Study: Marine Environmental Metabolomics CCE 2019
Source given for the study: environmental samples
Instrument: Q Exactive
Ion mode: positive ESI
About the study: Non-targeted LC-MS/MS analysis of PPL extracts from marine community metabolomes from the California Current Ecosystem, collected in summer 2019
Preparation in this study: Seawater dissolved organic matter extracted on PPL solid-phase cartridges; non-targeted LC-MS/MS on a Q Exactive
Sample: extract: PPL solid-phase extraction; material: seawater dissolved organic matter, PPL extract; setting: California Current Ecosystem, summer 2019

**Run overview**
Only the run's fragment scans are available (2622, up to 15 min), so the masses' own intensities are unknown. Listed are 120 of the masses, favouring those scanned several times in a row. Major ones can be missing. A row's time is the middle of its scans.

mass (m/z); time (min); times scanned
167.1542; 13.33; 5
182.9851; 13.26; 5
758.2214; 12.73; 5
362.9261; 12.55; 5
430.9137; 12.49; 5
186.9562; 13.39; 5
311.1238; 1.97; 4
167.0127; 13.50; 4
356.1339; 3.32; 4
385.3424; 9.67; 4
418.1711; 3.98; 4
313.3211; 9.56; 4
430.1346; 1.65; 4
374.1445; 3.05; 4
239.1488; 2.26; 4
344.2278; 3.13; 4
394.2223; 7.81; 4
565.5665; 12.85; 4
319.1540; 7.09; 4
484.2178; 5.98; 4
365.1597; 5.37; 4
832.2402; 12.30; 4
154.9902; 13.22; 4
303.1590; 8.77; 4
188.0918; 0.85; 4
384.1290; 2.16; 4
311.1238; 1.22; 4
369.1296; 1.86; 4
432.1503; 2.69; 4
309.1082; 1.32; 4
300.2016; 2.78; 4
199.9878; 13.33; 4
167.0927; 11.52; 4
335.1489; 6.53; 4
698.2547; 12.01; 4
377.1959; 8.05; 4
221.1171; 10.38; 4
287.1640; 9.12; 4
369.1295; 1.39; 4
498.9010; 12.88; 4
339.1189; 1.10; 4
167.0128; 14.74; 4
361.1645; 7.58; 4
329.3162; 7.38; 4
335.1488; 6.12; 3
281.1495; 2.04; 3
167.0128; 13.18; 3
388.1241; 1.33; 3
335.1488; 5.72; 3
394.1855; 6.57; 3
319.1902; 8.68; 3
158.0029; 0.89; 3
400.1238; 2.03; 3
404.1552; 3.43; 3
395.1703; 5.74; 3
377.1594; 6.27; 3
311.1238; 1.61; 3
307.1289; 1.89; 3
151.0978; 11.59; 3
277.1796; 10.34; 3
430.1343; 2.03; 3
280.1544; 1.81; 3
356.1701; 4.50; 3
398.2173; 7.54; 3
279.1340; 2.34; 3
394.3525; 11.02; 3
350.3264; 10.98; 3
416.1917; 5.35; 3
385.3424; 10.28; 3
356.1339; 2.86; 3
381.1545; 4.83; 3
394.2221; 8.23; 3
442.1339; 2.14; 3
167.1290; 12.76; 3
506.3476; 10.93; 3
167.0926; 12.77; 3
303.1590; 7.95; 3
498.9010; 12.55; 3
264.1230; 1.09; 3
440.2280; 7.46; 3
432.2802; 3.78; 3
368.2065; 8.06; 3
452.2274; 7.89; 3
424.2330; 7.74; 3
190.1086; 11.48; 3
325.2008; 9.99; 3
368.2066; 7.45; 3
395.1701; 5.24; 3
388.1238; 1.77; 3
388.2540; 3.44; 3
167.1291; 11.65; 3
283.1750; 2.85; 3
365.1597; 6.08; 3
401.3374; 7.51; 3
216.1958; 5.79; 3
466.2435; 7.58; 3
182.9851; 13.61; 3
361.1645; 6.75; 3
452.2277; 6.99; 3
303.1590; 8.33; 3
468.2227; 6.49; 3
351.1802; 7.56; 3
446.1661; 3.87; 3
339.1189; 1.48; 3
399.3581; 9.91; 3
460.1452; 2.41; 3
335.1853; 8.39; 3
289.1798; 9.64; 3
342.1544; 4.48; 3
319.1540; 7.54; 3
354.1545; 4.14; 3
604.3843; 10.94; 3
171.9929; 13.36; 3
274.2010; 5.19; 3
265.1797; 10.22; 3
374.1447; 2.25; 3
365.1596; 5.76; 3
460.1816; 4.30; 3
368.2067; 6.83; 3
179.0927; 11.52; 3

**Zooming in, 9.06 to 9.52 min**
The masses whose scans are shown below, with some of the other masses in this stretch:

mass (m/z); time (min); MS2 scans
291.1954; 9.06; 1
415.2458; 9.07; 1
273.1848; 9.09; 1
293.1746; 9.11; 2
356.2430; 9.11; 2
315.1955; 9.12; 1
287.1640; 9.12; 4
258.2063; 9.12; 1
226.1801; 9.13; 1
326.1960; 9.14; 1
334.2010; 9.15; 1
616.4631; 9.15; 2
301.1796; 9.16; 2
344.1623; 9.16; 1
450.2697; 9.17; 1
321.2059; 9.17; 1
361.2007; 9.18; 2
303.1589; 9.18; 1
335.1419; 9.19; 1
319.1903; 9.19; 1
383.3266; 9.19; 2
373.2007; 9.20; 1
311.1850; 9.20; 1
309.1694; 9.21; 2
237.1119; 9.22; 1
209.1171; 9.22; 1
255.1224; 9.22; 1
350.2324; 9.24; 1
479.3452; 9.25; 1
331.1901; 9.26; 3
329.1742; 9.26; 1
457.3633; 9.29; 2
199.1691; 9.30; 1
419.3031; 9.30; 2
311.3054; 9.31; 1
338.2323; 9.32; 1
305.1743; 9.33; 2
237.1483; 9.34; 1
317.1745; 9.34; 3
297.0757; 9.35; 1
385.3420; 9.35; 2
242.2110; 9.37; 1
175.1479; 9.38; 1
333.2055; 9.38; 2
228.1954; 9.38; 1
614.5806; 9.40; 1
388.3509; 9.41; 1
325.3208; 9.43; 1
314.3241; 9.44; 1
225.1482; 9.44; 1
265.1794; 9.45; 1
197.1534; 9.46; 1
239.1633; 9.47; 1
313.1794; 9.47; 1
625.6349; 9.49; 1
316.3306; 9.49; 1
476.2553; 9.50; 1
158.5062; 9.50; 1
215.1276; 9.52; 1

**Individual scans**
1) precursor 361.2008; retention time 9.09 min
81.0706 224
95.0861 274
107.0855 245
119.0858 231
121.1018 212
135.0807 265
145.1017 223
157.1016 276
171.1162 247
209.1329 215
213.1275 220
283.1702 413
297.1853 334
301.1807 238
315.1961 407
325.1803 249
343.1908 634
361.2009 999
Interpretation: The ion is C21H29O5+.
Annotated peaks:
- 81.0706 = C6H9+
- 95.0861 = C7H11+
- 107.0855 = C8H11+
- 119.0858 = C9H11+
- 121.1018 = C9H13+
- 135.0807 = C9H11O+
- 145.1017 = C11H13+
- 157.1016 = C12H13+
- 209.1329 = C16H17+
- 213.1275 = C15H17O+
- 283.1702 = C19H23O2+ loss of C2H6O3
- 297.1853 = C20H25O2+ loss of CH2O2 + H2O
- 301.1807 = C19H25O3+ loss of C2H4O2
- 315.1961 = C20H27O3+ loss of CH2O2
- 325.1803 = C21H25O3+ loss of 2 H2O
- 343.1908 = C21H27O4+ loss of H2O
- 361.2009 = C21H29O5+ (precursor)

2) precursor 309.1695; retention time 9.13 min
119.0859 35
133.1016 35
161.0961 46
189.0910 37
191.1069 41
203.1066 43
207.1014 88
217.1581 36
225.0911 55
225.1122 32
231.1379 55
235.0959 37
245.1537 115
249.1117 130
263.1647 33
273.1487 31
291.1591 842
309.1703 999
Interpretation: C17H25O5+; most likely C17H24O5 as [M+H]+. No structure assigned.
Annotated peaks:
- 119.0859 = C9H11+
- 133.1016 = C10H13+
- 161.0961 = C11H13O+
- 189.0910 = C12H13O2+
- 191.1069 = C12H15O2+
- 203.1066 = C13H15O2+
- 207.1014 = C12H15O3+
- 225.0911 = C15H13O2+
- 231.1379 = C15H19O2+ loss of C2H6O3
- 245.1537 = C16H21O2+ loss of CH2O2 + H2O
- 291.1591 = C17H23O4+ loss of H2O
- 309.1703 = C17H25O5+ (precursor)

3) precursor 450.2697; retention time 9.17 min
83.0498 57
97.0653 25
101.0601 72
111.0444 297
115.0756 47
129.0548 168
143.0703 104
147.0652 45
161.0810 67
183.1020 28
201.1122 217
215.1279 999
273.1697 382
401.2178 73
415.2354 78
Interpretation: C21H40NO9+; most likely C21H36O9 as [M+NH4]+. No structure assigned.
Annotated peaks:
- 83.0498 = C5H7O+
- 101.0601 = C5H9O2+
- 111.0444 = C6H7O2+
- 115.0756 = C6H11O2+
- 129.0548 = C6H9O3+
- 143.0703 = C7H11O3+
- 147.0652 = C6H11O4+
- 161.0810 = C7H13O4+
- 201.1122 = C10H17O4+
- 215.1279 = C11H19O4+
- 273.1697 = C14H25O5+
- 401.2178 = C20H33O8+

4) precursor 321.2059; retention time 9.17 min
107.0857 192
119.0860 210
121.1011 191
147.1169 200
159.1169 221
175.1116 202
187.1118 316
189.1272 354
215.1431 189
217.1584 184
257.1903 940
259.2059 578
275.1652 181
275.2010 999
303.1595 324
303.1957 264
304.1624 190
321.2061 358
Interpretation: C19H29O4+; most likely C19H28O4 as [M+H]+. No structure assigned.
Annotated peaks:
- 107.0857 = C8H11+
- 119.0860 = C9H11+
- 121.1011 = C9H13+
- 147.1169 = C11H15+
- 159.1169 = C12H15+
- 175.1116 = C12H15O+
- 187.1118 = C13H15O+
- 189.1272 = C13H17O+
- 215.1431 = C15H19O+
- 257.1903 = C18H25O+ loss of CH2O2 + H2O
- 259.2059 = C18H27O+ loss of CH2O3
- 275.1652 = C17H23O3+ loss of C2H6O
- 275.2010 = C18H27O2+ loss of CH2O2
- 303.1957 = C19H27O3+ loss of H2O
- 321.2061 = C19H29O4+ (precursor)

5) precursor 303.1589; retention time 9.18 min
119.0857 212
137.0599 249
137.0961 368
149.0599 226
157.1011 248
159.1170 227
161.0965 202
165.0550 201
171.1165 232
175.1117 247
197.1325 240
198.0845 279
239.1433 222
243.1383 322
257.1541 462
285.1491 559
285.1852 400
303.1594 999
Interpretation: The ion is C18H23O4+.
Annotated peaks:
- 119.0857 = C9H11+
- 137.0599 = C8H9O2+
- 137.0961 = C9H13O+
- 149.0599 = C9H9O2+
- 157.1011 = C12H13+
- 159.1170 = C12H15+
- 161.0965 = C11H13O+
- 165.0550 = C9H9O3+
- 171.1165 = C13H15+
- 175.1117 = C12H15O+
- 197.1325 = C15H17+
- 239.1433 = C17H19O+ loss of CH2O2 + H2O
- 243.1383 = C16H19O2+ loss of C2H4O2
- 257.1541 = C17H21O2+ loss of CH2O2
- 285.1491 = C18H21O3+ loss of H2O
- 303.1594 = C18H23O4+ (precursor)

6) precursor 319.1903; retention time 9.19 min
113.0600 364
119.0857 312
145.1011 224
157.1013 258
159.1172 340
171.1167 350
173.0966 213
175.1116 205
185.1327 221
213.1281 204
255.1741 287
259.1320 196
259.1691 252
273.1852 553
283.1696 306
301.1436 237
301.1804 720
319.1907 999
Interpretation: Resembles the [M+H]+ spectrum of parthenolide (C=C1C(=O)OC2C1CCC(C)=CCCC1(C)OC21, m/z 249.1485); the precursor differs by +C4H6O. So [M+H]+ of C19H26O4. The formula is firmer than the structure.
Annotated peaks:
- 119.0857 = C9H11+
- 145.1011 = C11H13+
- 157.1013 = C12H13+
- 159.1172 = C12H15+
- 171.1167 = C13H15+
- 173.0966 = C12H13O+
- 175.1116 = C12H15O+
- 185.1327 = C14H17+
- 213.1281 = C15H17O+
- 273.1852 = C18H25O2+ loss of CH2O2
- 283.1696 = C19H23O2+ loss of 2 H2O
- 301.1804 = C19H25O3+ loss of H2O
- 319.1907 = C19H27O4+ (precursor)

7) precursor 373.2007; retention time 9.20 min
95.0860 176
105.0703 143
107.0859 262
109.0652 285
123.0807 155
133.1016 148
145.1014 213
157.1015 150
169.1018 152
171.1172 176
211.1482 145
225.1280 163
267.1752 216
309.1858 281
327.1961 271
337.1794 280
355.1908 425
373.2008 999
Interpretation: The ion is C22H29O5+.
Annotated peaks:
- 95.0860 = C7H11+
- 105.0703 = C8H9+
- 107.0859 = C8H11+
- 109.0652 = C7H9O+
- 123.0807 = C8H11O+
- 133.1016 = C10H13+
- 145.1014 = C11H13+
- 157.1015 = C12H13+
- 169.1018 = C13H13+
- 171.1172 = C13H15+
- 211.1482 = C16H19+
- 225.1280 = C16H17O+
- 267.1752 = C19H23O+
- 309.1858 = C21H25O2+ loss of CH2O2 + H2O
- 327.1961 = C21H27O3+ loss of CH2O2
- 355.1908 = C22H27O4+ loss of H2O
- 373.2008 = C22H29O5+ (precursor)

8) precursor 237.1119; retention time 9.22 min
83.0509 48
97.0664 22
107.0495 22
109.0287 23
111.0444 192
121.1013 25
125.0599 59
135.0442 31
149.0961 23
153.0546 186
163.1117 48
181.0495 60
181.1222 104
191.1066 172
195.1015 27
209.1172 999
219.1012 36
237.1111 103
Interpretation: The ion is C13H17O4+.
Annotated peaks:
- 111.0444 = C6H7O2+
- 125.0599 = C7H9O2+
- 153.0546 = C8H9O3+ loss of C5H8O
- 163.1117 = C11H15O+ loss of C2H2O3
- 181.0495 = C9H9O4+ loss of C4H8
- 181.1222 = C11H17O2+ loss of C2O2
- 191.1066 = C12H15O2+ loss of CH2O2
- 209.1172 = C12H17O3+ loss of CO
- 237.1111 = C13H17O4+ (precursor)
Candidates for C13H16O4 [M+H]+, with the chance of each:
- CC1(C)CC(=O)C2=C(C1)OC1OC(=O)CC21C: 0.06
- CC1(C)CC(=O)C2=C(C1)OC1(CCC(=O)O1)C2: 0.06
- something else: 0.88

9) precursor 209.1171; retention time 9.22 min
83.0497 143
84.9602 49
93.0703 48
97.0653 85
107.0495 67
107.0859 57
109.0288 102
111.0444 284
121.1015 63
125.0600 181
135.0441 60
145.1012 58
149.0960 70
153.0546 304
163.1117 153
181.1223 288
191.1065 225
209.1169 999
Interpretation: The ion is C12H17O3+.
Annotated peaks:
- 83.0497 = C5H7O+
- 93.0703 = C7H9+
- 97.0653 = C6H9O+
- 107.0495 = C7H7O+
- 107.0859 = C8H11+
- 109.0288 = C6H5O2+
- 111.0444 = C6H7O2+ loss of C6H10O
- 121.1015 = C9H13+ loss of C3H4O3
- 125.0600 = C7H9O2+ loss of C5H8O
- 135.0441 = C8H7O2+ loss of C4H10O
- 145.1012 = C11H13+ loss of CH2O2 + H2O
- 149.0960 = C10H13O+ loss of C2H4O2
- 153.0546 = C8H9O3+ loss of C4H8
- 163.1117 = C11H15O+ loss of CH2O2
- 181.1223 = C11H17O2+ loss of CO
- 191.1065 = C12H15O2+ loss of H2O
- 209.1169 = C12H17O3+ (precursor)

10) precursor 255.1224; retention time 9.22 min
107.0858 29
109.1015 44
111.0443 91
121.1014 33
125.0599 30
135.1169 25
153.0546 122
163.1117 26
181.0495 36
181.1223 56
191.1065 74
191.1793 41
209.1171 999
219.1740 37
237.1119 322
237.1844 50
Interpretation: C13H19O5+; most likely C13H18O5 as [M+H]+. No structure assigned.
Annotated peaks:
- 109.1015 = C8H13+
- 111.0443 = C6H7O2+
- 153.0546 = C8H9O3+
- 181.1223 = C11H17O2+ loss of C2H2O3
- 191.1065 = C12H15O2+ loss of CH2O2 + H2O
- 209.1171 = C12H17O3+ loss of CH2O2
- 237.1119 = C13H17O4+ loss of H2O

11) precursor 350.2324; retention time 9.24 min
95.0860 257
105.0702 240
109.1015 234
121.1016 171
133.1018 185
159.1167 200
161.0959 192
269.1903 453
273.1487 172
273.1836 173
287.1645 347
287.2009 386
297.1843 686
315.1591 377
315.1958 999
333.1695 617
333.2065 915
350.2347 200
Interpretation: C20H32NO4+; most likely C20H28O4 as [M+NH4]+. No structure assigned.
Annotated peaks:
- 95.0860 = C7H11+
- 105.0702 = C8H9+
- 109.1015 = C8H13+
- 121.1016 = C9H13+
- 133.1018 = C10H13+
- 159.1167 = C12H15+
- 161.0959 = C11H13O+
- 269.1903 = C19H25O+
- 273.1487 = C17H21O3+
- 287.1645 = C18H23O3+
- 287.2009 = C19H27O2+ loss of CH5NO2
- 315.1958 = C20H27O3+ loss of H2O + NH3
- 333.2065 = C20H29O4+ loss of NH3
- 350.2347 = C20H32NO4+ (precursor)

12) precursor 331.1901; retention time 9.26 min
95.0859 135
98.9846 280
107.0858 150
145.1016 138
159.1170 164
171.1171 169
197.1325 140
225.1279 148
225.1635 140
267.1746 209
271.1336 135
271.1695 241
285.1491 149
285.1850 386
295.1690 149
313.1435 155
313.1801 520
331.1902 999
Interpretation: The ion is C20H27O4+.
Annotated peaks:
- 95.0859 = C7H11+
- 107.0858 = C8H11+
- 145.1016 = C11H13+
- 159.1170 = C12H15+
- 171.1171 = C13H15+
- 197.1325 = C15H17+
- 225.1279 = C16H17O+
- 225.1635 = C17H21+
- 267.1746 = C19H23O+ loss of CH2O2 + H2O
- 271.1336 = C17H19O3+ loss of C3H8O
- 271.1695 = C18H23O2+ loss of C2H4O2
- 285.1491 = C18H21O3+ loss of C2H6O
- 285.1850 = C19H25O2+ loss of CH2O2
- 313.1801 = C20H25O3+ loss of H2O
- 331.1902 = C20H27O4+ (precursor)

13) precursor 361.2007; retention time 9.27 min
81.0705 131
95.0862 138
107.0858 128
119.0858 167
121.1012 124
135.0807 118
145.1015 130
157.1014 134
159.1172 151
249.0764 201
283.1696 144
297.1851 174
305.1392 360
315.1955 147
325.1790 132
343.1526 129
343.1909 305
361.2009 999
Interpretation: The ion is C21H29O5+.
Annotated peaks:
- 81.0705 = C6H9+
- 95.0862 = C7H11+
- 107.0858 = C8H11+
- 119.0858 = C9H11+
- 121.1012 = C9H13+
- 135.0807 = C9H11O+
- 145.1015 = C11H13+
- 157.1014 = C12H13+
- 159.1172 = C12H15+
- 249.0764 = C13H13O5+
- 283.1696 = C19H23O2+ loss of C2H6O3
- 297.1851 = C20H25O2+ loss of CH2O2 + H2O
- 305.1392 = C17H21O5+ loss of C4H8
- 343.1909 = C21H27O4+ loss of H2O
- 361.2009 = C21H29O5+ (precursor)

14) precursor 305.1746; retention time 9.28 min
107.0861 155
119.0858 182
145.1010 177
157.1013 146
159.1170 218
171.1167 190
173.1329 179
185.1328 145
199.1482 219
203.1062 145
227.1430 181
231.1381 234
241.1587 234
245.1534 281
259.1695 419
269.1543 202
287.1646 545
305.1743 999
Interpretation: The ion is C18H25O4+.
Annotated peaks:
- 107.0861 = C8H11+
- 119.0858 = C9H11+
- 145.1010 = C11H13+
- 157.1013 = C12H13+
- 159.1170 = C12H15+
- 171.1167 = C13H15+
- 173.1329 = C13H17+
- 185.1328 = C14H17+
- 199.1482 = C15H19+
- 227.1430 = C16H19O+ loss of C2H6O3
- 231.1381 = C15H19O2+ loss of C3H6O2
- 241.1587 = C17H21O+ loss of CH2O2 + H2O
- 245.1534 = C16H21O2+ loss of C2H4O2
- 259.1695 = C17H23O2+ loss of CH2O2
- 269.1543 = C18H21O2+ loss of 2 H2O
- 287.1646 = C18H23O3+ loss of H2O
- 305.1743 = C18H25O4+ (precursor)

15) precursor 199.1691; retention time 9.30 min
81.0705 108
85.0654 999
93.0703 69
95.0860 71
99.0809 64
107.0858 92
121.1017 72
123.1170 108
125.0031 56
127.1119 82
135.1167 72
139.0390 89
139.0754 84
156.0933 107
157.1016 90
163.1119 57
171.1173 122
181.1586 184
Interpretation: C12H23O2+; most likely C12H22O2 as [M+H]+. No structure assigned.
Annotated peaks:
- 81.0705 = C6H9+
- 85.0654 = C5H9O+
- 93.0703 = C7H9+
- 95.0860 = C7H11+
- 99.0809 = C6H11O+
- 107.0858 = C8H11+
- 121.1017 = C9H13+
- 123.1170 = C9H15+ loss of C3H8O2
- 127.1119 = C8H15O+ loss of C4H8O
- 135.1167 = C10H15+
- 181.1586 = C12H21O+ loss of H2O

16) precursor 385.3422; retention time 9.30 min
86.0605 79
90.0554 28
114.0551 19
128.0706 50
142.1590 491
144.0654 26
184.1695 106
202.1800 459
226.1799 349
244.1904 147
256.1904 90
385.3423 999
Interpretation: C22H45N2O3+; most likely C22H44N2O3 as [M+H]+. No structure assigned.
Annotated peaks:
- 86.0605 = C4H8NO+
- 90.0554 = C3H8NO2+
- 128.0706 = C6H10NO2+
- 142.1590 = C9H20N+
- 144.0654 = C6H10NO3+
- 184.1695 = C11H22NO+
- 202.1800 = C11H24NO2+
- 226.1799 = C13H24NO2+
- 385.3423 = C22H45N2O3+ (precursor)

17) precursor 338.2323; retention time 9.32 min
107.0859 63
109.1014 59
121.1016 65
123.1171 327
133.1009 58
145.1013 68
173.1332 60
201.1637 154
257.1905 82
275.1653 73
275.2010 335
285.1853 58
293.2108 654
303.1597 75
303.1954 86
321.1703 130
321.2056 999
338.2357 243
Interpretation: C19H32NO4+; most likely C19H28O4 as [M+NH4]+. No structure assigned.

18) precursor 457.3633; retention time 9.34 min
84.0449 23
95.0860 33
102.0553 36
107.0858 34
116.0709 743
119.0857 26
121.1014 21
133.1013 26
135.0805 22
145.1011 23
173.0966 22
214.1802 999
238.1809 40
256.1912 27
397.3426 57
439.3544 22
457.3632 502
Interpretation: C25H49N2O5+; most likely C25H48N2O5 as [M+H]+. No structure assigned.
Annotated peaks:
- 116.0709 = C5H10NO2+
- 214.1802 = C12H24NO2+
- 238.1809 = C14H24NO2+
- 397.3426 = C23H45N2O3+ loss of C2H4O2
- 457.3632 = C25H49N2O5+ (precursor)

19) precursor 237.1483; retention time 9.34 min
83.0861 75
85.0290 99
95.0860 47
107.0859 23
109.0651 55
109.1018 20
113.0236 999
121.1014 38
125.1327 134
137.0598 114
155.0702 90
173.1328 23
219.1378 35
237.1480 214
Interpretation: The ion is C14H21O3+.
Annotated peaks:
- 83.0861 = C6H11+
- 85.0290 = C4H5O2+
- 95.0860 = C7H11+
- 109.0651 = C7H9O+
- 113.0236 = C5H5O3+
- 125.1327 = C9H17+
- 137.0598 = C8H9O2+
- 155.0702 = C8H11O3+ loss of C6H10
- 237.1480 = C14H21O3+ (precursor)

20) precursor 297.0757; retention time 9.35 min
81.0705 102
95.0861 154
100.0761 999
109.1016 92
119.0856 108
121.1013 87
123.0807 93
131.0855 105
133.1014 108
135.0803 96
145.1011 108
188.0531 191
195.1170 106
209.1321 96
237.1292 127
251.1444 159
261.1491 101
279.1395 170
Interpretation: Low-mass fragments fit 123.0807 C8H11O+, 109.1016 C8H13+, 100.0761 C5H10NO+, 95.0861 C7H11+, 81.0705 C6H9+.

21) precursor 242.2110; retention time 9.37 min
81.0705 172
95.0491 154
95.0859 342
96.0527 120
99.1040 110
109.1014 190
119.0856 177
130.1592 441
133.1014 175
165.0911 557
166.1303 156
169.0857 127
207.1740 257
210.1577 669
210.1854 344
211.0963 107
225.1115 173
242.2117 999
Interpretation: Best ion formula, uncertain: C14H28NO2+. This scan alone may not settle the call.
Annotated peaks:
- 81.0705 = C6H9+
- 95.0491 = C6H7O+
- 95.0859 = C7H11+
- 109.1014 = C8H13+
- 119.0856 = C9H11+
- 130.1592 = C8H20N+
- 133.1014 = C10H13+
- 207.1740 = C14H23O+ loss of H2O + NH3
- 210.1854 = C13H24NO+ loss of CH4O
- 242.2117 = C14H28NO2+ (precursor)

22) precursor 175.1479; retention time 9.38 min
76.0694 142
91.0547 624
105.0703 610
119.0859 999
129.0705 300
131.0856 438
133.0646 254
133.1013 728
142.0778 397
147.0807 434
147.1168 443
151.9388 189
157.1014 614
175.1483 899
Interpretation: The ion is C13H19+. May be an in-source fragment.
Annotated peaks:
- 91.0547 = C7H7+ loss of C6H12
- 105.0703 = C8H9+ loss of C5H10
- 119.0859 = C9H11+ loss of C4H8
- 131.0856 = C10H11+ loss of C3H8
- 133.1013 = C10H13+ loss of C3H6
- 147.1168 = C11H15+ loss of C2H4
- 175.1483 = C13H19+ (precursor)

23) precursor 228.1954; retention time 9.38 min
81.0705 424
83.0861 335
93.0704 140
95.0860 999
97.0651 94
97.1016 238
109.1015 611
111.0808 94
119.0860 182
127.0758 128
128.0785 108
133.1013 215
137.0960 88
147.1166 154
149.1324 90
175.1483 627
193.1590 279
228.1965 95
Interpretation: The ion is C13H26NO2+.
Annotated peaks:
- 81.0705 = C6H9+
- 83.0861 = C6H11+
- 93.0704 = C7H9+
- 95.0860 = C7H11+
- 97.0651 = C6H9O+
- 97.1016 = C7H13+
- 109.1015 = C8H13+
- 111.0808 = C7H11O+
- 119.0860 = C9H11+
- 127.0758 = C7H11O2+
- 133.1013 = C10H13+
- 147.1166 = C11H15+
- 149.1324 = C11H17+
- 175.1483 = C13H19+ loss of 2 H2O + NH3
- 193.1590 = C13H21O+ loss of H2O + NH3
- 228.1965 = C13H26NO2+ (precursor)

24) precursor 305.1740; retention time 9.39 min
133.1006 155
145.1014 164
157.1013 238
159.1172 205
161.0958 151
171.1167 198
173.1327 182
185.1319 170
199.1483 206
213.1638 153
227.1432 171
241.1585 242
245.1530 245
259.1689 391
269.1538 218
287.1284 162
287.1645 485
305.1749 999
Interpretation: The ion is C18H25O4+.
Annotated peaks:
- 133.1006 = C10H13+
- 145.1014 = C11H13+
- 157.1013 = C12H13+
- 159.1172 = C12H15+
- 161.0958 = C11H13O+
- 171.1167 = C13H15+
- 173.1327 = C13H17+
- 199.1483 = C15H19+
- 213.1638 = C16H21+ loss of C2H4O4
- 227.1432 = C16H19O+ loss of C2H6O3
- 241.1585 = C17H21O+ loss of CH2O2 + H2O
- 269.1538 = C18H21O2+ loss of 2 H2O
- 287.1645 = C18H23O3+ loss of H2O
- 305.1749 = C18H25O4+ (precursor)

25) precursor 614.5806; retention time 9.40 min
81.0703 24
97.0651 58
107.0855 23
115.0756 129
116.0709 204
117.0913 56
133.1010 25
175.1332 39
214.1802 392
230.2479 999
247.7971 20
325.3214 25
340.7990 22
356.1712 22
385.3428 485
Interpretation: Low-mass fragments fit 117.0913 C6H13O2+, 116.0709 C5H10NO2+, 115.0756 C6H11O2+, 97.0651 C6H9O+.

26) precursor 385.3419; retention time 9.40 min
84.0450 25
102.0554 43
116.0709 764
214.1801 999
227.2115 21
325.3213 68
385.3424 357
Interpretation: C22H45N2O3+; most likely C22H44N2O3 as [M+H]+. No structure assigned. Class: Organonitrogen compounds.
Annotated peaks:
- 102.0554 = C4H8NO2+
- 116.0709 = C5H10NO2+
- 214.1801 = C12H24NO2+
- 385.3424 = C22H45N2O3+ (precursor)

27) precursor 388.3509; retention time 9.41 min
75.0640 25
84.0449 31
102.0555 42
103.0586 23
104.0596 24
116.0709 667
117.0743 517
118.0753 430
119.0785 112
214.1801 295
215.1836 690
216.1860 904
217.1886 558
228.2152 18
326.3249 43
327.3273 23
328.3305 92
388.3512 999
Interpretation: Neutral losses: C2H4O2 to 328.3305. Low-mass fragments fit 116.0709 C5H10NO2+.

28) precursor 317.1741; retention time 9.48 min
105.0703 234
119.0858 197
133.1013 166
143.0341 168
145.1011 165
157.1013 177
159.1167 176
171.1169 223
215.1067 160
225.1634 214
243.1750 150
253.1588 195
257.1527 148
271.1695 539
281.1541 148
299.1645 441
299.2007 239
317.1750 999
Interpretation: C19H25O4+; most likely C19H24O4 as [M+H]+. No structure assigned.
Annotated peaks:
- 105.0703 = C8H9+
- 119.0858 = C9H11+
- 133.1013 = C10H13+
- 143.0341 = C6H7O4+
- 145.1011 = C11H13+
- 157.1013 = C12H13+
- 159.1167 = C12H15+
- 171.1169 = C13H15+
- 215.1067 = C14H15O2+
- 243.1750 = C17H23O+ loss of C2H2O3
- 253.1588 = C18H21O+ loss of CH2O2 + H2O
- 271.1695 = C18H23O2+ loss of CH2O2
- 281.1541 = C19H21O2+ loss of 2 H2O
- 299.1645 = C19H23O3+ loss of H2O
- 317.1750 = C19H25O4+ (precursor)

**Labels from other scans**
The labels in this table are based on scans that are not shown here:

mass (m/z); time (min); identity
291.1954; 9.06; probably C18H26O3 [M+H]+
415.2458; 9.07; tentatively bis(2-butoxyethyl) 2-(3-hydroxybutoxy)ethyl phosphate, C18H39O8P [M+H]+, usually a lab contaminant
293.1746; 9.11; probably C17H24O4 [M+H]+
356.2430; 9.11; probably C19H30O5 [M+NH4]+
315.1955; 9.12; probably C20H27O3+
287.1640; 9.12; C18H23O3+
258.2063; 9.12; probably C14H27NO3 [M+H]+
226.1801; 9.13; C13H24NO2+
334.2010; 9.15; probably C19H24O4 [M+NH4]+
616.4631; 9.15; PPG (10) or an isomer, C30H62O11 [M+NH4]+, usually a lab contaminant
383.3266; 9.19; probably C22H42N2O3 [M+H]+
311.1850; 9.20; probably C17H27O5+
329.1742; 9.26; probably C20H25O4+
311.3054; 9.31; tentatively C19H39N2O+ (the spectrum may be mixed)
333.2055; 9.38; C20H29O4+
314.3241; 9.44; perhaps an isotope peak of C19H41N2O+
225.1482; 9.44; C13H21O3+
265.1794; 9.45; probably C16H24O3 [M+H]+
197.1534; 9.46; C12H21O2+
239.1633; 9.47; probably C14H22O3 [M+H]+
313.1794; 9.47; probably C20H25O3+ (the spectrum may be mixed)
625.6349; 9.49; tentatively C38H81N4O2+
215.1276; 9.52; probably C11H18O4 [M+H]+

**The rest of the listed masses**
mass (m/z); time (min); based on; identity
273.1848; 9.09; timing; probably [M+H-H2O]+ of the molecule that gives 291.1954 (C18H26O3)
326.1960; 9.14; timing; probably [M+NH4]+ of the molecule that gives 309.1694 (C17H24O5)
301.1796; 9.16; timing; probably [M+H-H2O]+ of the molecule that gives 319.1903 (C19H26O4)
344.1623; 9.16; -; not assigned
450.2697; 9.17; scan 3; probably C21H36O9 [M+NH4]+
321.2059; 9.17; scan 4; probably C19H28O4 [M+H]+
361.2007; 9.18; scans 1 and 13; C21H29O5+
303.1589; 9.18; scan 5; C18H23O4+
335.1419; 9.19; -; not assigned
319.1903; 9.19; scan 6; probably C19H26O4 [M+H]+
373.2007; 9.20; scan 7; C22H29O5+
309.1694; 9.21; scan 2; probably C17H24O5 [M+H]+
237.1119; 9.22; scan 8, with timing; probably [M+H-H2O]+ of the molecule that gives 255.1224 (C13H18O5)
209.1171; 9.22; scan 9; C12H17O3+
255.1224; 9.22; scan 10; probably C13H18O5 [M+H]+
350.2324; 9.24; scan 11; probably C20H28O4 [M+NH4]+
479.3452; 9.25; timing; probably [M+Na]+ of the molecule that gives 457.3633 (C25H48N2O5)
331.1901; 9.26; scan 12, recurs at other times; C20H27O4+ (perhaps background, or a peak's tail)
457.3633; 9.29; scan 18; probably C25H48N2O5 [M+H]+
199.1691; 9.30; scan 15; probably C12H22O2 [M+H]+
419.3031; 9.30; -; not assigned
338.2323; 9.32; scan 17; probably C19H28O4 [M+NH4]+
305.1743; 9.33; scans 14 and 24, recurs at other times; C18H25O4+ (perhaps background, or a peak's tail)
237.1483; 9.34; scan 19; C14H21O3+
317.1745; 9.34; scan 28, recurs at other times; probably C19H24O4 [M+H]+ (perhaps background, or a peak's tail)
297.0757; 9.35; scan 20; not assigned
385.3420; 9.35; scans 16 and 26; probably C22H44N2O3 [M+H]+
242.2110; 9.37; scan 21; tentatively C14H28NO2+
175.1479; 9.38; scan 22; C13H19+
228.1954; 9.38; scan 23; C13H26NO2+
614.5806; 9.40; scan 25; not assigned
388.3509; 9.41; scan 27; not assigned
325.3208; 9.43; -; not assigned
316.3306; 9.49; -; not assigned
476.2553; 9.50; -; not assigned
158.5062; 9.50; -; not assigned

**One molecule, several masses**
- At 9.06 min, 2 masses probably come from one molecule, C18H26O3: 291.1954 [M+H]+ and 273.1848 [M+H-H2O]+.
- At 9.19 min, 2 masses probably come from one molecule, C19H26O4: 319.1903 [M+H]+ and 301.1796 [M+H-H2O]+.
- At 9.21 min, 2 masses probably come from one molecule, C17H24O5: 309.1694 [M+H]+ and 326.1960 [M+NH4]+.
- At 9.22 min, 2 masses probably come from one molecule, C13H18O5: 255.1224 [M+H]+ and 237.1119 [M+H-H2O]+.
- At 9.29 min, 2 masses probably come from one molecule, C25H48N2O5: 457.3633 [M+H]+ and 479.3452 [M+Na]+.